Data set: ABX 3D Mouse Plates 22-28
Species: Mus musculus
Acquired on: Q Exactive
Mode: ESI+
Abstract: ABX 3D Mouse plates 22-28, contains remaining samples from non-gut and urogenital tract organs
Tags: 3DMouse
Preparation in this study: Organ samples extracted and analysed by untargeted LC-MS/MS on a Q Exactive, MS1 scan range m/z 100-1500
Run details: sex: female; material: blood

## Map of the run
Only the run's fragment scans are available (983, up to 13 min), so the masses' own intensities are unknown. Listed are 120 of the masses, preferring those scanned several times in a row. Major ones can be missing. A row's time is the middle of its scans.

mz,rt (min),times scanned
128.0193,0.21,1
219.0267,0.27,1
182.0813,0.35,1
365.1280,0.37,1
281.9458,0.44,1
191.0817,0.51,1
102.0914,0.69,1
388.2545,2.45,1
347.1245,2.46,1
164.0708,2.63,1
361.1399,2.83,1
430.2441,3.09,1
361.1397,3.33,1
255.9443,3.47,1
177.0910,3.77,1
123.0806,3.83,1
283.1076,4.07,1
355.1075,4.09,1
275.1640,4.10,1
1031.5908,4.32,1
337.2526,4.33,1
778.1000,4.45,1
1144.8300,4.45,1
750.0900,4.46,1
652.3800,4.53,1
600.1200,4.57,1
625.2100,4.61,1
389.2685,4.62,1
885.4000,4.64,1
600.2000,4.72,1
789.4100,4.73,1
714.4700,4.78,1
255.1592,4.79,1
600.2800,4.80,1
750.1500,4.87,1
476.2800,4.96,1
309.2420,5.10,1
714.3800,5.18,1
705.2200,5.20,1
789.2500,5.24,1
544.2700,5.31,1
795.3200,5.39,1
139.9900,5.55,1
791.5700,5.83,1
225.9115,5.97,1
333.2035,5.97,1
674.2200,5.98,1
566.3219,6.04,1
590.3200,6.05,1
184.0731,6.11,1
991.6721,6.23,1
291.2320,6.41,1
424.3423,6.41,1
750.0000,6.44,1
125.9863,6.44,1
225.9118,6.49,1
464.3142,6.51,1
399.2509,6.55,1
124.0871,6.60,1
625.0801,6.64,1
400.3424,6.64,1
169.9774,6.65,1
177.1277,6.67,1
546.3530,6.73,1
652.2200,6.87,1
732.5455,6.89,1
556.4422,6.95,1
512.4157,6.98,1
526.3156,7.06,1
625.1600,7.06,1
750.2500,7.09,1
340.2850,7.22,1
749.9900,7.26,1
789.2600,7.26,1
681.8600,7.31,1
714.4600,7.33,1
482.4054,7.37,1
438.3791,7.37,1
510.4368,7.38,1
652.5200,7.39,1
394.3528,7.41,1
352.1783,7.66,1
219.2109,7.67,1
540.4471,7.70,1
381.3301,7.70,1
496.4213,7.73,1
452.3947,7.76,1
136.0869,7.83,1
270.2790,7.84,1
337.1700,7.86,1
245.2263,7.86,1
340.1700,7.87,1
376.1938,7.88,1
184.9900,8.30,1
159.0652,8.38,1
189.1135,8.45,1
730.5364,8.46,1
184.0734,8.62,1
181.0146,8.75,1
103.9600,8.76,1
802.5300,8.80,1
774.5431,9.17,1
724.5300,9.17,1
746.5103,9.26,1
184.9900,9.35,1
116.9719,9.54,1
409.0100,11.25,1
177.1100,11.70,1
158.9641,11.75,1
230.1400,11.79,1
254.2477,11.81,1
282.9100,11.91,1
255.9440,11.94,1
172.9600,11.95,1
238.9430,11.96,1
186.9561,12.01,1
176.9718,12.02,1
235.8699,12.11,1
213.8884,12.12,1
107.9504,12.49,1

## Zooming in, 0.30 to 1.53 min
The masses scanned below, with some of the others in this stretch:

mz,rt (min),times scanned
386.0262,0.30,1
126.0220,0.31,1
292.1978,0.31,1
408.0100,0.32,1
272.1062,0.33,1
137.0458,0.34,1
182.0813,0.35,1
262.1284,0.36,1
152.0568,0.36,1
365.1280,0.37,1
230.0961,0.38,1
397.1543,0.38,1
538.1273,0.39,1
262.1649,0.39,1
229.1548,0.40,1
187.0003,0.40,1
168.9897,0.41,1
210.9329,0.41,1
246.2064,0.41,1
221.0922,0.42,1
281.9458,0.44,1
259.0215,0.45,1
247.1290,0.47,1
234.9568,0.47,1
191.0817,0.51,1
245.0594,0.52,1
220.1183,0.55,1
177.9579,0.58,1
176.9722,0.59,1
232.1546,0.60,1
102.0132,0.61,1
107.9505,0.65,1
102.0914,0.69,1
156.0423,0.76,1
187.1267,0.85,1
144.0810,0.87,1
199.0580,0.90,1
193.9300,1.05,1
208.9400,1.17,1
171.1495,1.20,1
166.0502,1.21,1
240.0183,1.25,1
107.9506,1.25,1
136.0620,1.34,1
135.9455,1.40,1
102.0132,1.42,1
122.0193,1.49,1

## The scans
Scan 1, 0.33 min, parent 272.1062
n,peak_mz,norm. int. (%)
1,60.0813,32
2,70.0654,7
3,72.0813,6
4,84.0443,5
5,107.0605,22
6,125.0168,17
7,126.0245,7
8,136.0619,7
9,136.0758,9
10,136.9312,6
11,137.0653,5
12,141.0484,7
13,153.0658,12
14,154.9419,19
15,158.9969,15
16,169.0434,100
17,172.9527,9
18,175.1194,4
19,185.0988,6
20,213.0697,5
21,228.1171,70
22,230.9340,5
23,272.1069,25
Ion formula C11H18N3O3S+; adduct and structure open. (p = 1.00).
Fragment ions: 272.1069: C11H18N3O3S+ precursor | 228.1171: C10H18N3OS+ | 213.0697: C9H13N2O2S+ | 185.0988: C10H17OS+ | 169.0434: C7H9N2OS+ | 153.0658: C7H9N2O2+ | 141.0484: C6H9N2S+ | 136.0758: C8H10NO+ | 125.0168: C5H5N2S+ | 107.0605: C6H7N2+ | 84.0443: C4H6NO+ | 72.0813: C4H10N+ | 70.0654: C4H8N+ | 60.0813: C3H10N+

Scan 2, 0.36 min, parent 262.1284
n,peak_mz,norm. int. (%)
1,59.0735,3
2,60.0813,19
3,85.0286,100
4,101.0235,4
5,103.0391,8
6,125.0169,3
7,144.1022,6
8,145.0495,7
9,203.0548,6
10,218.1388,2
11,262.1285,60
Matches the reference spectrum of CAR 4:1;O2: C11H19NO6, ion [M+H]+. Only the carbons, unsaturation and extra oxygens of the chain are known.
Fragment ions: 262.1285: C11H20NO6+ precursor | 203.0548: C8H11O6+ | 144.1022: C7H14NO2+ | 103.0391: C4H7O3+ | 101.0235: C4H5O3+ | 85.0286: C4H5O2+ | 60.0813: C3H10N+

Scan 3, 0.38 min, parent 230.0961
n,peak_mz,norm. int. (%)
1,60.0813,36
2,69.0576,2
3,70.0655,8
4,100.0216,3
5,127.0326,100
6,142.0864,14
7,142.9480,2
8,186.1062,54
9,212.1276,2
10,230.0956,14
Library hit: Ergothioneine; C9H16N3O2S; [M]+; C[N+](C)(C)C(Cc1c[nH]c(=S)[nH]1)C(=O)O.
Fragment ions: 230.0956: C9H16N3O2S+ precursor | 186.1062: C8H16N3S+ | 127.0326: C5H7N2S+ | 60.0813: C3H10N+ protonated trimethylamine

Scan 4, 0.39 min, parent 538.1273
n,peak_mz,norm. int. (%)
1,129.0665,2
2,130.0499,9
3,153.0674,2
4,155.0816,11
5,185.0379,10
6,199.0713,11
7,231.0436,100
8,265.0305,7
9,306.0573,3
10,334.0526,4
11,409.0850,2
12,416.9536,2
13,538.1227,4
Ion C18H28N5O10S2+, likely [M+H]+ of C18H27N5O10S2; structure open. (p = 0.91). Likely class: Carboxylic acids and derivatives.
Fragment ions: 538.1227: C18H28N5O10S2+ precursor | 199.0713: C8H11N2O4+ | 155.0816: C7H11N2O2+ | 130.0499: C5H8NO3+

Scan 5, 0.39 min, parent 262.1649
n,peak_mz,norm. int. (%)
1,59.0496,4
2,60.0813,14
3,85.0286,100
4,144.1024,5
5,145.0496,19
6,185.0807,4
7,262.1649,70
acylcarnitine; CAR 5:0;O; C12H23NO5; [M+H]+. Only the carbons, unsaturation and extra oxygens of the chain are known.
Fragment ions: 262.1649: C12H24NO5+ precursor | 145.0496: C6H9O4+ | 144.1024: C7H14NO2+ | 85.0286: C4H5O2+ | 60.0813: C3H10N+

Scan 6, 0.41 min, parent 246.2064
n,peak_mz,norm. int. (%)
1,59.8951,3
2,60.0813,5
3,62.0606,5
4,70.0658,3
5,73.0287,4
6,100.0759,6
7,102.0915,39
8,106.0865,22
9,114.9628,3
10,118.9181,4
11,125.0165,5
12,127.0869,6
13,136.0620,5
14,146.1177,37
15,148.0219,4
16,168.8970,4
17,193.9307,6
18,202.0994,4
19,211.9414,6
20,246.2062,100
Ion formula C13H28NO3+; adduct and structure open. (p = 0.99).
Fragment ions: 246.2062: C13H28NO3+ precursor | 146.1177: C7H16NO2+ | 106.0865: C4H12NO2+ | 102.0915: C5H12NO+ | 100.0759: C5H10NO+ | 73.0287: C3H5O2+ | 70.0658: C4H8N+ | 62.0606: C2H8NO+ | 60.0813: C3H10N+
Ranked candidates for C13H27NO3 [M+H]+: CC1(C)CC(O)CC(C)(C)N1CCOCCO (in silico) (17%) | not listed (83%)

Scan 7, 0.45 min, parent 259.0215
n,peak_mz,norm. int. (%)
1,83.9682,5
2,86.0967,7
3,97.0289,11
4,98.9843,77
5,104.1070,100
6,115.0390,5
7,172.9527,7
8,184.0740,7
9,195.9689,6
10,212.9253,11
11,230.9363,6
Ion C6H12O9P+, likely [M+H]+ of C6H11O9P; structure open. Some main peaks are unassigned, so the spectrum may be mixed.

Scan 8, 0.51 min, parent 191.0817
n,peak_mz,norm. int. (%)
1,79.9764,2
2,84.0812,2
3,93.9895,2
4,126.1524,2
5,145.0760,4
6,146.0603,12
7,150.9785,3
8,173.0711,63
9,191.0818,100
Ion formula C10H11N2O2+; adduct and structure open. (p = 1.00).
Fragment ions: 191.0818: C10H11N2O2+ precursor | 173.0711: C10H9N2O+ | 146.0603: C9H8NO+ | 145.0760: C9H9N2+

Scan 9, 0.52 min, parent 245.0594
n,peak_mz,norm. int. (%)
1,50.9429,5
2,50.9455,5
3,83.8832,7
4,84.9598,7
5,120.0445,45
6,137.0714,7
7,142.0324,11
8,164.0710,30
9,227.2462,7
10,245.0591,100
Ion C9H13N2O4S+, likely [M+H]+ of C9H12N2O4S; structure open. (p = 0.92).
Fragment ions: 245.0591: C9H13N2O4S+ precursor | 164.0710: C9H10NO2+ | 142.0324: C6H8NOS+ | 137.0714: C7H9N2O+ | 120.0445: C7H6NO+

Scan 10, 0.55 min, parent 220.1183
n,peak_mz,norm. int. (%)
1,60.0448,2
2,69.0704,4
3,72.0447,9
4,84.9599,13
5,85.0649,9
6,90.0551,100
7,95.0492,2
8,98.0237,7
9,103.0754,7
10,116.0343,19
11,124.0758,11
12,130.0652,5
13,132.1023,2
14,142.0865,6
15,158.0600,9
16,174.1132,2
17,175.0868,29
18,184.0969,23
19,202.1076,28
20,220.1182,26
pantothenic acid, C9H17NO5, [M+H]+, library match (level 2). SMILES CC(C)(CO)C(O)C(=O)NCCC(=O)O.
Fragment ions: 220.1182: C9H18NO5+ precursor | 202.1076: C9H16NO4+ | 184.0969: C9H14NO3+ | 174.1132: C8H16NO3+ | 142.0865: C7H12NO2+ | 124.0758: C7H10NO+ | 116.0343: C4H6NO3+ (piece *C(=O)NCCC(=O)O) | 103.0754: C5H11O2+ (piece *C(O)C(C)(C)CO) | 98.0237: C4H4NO2+ | 95.0492: C6H7O+ | 90.0551: C3H8NO2+ | 85.0649: C5H9O+ | 72.0447: C3H6NO+ | 69.0704: C5H9+

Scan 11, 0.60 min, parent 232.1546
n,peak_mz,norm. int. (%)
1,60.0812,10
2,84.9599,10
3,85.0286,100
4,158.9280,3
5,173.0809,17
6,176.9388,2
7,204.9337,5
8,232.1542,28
Level 3: CAR 4:0 | C11H21NO4 | [M+H]+.
Fragment ions: 232.1542: C11H22NO4+ precursor | 173.0809: C8H13O4+ | 85.0286: C4H5O2+ | 60.0812: C3H10N+

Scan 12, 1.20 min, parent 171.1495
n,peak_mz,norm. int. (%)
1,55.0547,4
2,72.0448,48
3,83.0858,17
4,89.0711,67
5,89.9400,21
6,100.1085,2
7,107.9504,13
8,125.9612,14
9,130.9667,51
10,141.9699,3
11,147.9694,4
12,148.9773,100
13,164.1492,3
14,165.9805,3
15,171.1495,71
Tentative composition C9H19N2O+.

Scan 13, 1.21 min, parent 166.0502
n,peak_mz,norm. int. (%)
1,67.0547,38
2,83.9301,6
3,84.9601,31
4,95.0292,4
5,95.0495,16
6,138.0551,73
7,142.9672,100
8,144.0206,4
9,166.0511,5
Ion formula C8H8NO3+; adduct and structure open. This scan alone may not settle the call. Some main peaks are unassigned, so the spectrum may be mixed.

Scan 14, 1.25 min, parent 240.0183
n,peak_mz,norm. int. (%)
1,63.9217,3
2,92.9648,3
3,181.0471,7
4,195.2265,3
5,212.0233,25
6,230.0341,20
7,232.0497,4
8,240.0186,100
Likely metal adduct ion. This scan alone may not settle the call. (p = 0.78)

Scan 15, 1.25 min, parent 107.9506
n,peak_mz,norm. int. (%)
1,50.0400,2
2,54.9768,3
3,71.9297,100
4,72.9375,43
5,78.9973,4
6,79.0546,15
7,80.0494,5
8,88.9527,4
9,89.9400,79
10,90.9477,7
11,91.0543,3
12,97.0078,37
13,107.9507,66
Likely inorganic or metal-containing ion. (p = 0.80)

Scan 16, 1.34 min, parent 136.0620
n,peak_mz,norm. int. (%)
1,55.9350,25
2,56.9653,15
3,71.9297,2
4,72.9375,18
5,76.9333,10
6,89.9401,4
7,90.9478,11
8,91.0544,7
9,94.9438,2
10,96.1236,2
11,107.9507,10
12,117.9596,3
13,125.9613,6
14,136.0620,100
Likely inorganic or metal-containing ion. (p = 0.80)

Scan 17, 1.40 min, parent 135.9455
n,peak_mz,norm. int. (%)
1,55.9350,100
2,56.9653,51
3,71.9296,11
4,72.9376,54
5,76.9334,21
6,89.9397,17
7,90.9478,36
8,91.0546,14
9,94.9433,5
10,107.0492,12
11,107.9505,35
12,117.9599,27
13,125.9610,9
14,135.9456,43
Likely inorganic or metal-containing ion. (p = 0.80)

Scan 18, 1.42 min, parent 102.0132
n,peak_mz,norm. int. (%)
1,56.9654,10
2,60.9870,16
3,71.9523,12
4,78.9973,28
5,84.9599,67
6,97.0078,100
Likely inorganic or metal-containing ion. (p = 0.80)

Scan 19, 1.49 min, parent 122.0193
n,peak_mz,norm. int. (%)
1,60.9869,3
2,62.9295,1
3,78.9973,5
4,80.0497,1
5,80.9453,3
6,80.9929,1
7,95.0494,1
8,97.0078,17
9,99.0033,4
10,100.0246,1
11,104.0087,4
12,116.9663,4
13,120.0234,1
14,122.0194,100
Neutral losses: H2O to 104.0087. Formula: undetermined. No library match.

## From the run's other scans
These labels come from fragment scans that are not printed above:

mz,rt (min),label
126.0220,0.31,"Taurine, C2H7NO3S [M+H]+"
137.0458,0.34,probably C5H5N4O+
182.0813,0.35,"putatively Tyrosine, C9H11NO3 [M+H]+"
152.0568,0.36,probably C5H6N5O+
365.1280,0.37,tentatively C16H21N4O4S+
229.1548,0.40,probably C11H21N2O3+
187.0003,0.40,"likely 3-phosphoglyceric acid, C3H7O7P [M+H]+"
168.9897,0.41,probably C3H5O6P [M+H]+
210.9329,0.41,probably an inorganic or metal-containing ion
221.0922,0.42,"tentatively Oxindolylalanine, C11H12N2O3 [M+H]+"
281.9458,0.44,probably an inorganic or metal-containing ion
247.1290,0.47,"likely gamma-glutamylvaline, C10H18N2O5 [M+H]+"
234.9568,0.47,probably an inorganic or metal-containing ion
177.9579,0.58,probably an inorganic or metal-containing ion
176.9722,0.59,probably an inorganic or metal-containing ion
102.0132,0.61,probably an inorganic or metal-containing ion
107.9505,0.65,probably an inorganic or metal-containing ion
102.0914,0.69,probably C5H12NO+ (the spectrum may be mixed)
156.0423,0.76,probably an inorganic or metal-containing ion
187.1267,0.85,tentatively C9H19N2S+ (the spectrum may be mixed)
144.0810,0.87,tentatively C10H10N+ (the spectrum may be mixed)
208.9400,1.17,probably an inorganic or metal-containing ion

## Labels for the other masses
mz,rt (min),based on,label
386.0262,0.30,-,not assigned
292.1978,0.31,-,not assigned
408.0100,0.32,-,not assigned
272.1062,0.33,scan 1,C11H18N3O3S+
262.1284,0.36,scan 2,"putatively CAR 4:1;O2, C11H19NO6 [M+H]+"
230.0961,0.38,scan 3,"putatively Ergothioneine, C9H16N3O2S [M]+"
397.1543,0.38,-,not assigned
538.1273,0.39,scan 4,probably C18H27N5O10S2 [M+H]+
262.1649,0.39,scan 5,"CAR 5:0;O, C12H23NO5 [M+H]+"
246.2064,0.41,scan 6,C13H28NO3+
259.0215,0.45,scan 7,probably C6H11O9P [M+H]+ (the spectrum may be mixed)
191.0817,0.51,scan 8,C10H11N2O2+
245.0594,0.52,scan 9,probably C9H12N2O4S [M+H]+
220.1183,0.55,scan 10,"putatively pantothenic acid, C9H17NO5 [M+H]+"
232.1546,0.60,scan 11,"CAR 4:0, C11H21NO4 [M+H]+"
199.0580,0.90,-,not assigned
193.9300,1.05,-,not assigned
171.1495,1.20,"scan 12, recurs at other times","tentatively C9H19N2O+ (perhaps background, or a peak's tail)"
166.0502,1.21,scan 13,probably C8H8NO3+ (the spectrum may be mixed)
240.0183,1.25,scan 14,probably a metal adduct ion
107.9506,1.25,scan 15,probably an inorganic or metal-containing ion
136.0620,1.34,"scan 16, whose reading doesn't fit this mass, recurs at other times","not assigned (perhaps background, or a peak's tail)"
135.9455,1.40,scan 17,probably an inorganic or metal-containing ion
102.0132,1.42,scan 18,probably an inorganic or metal-containing ion
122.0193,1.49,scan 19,not assigned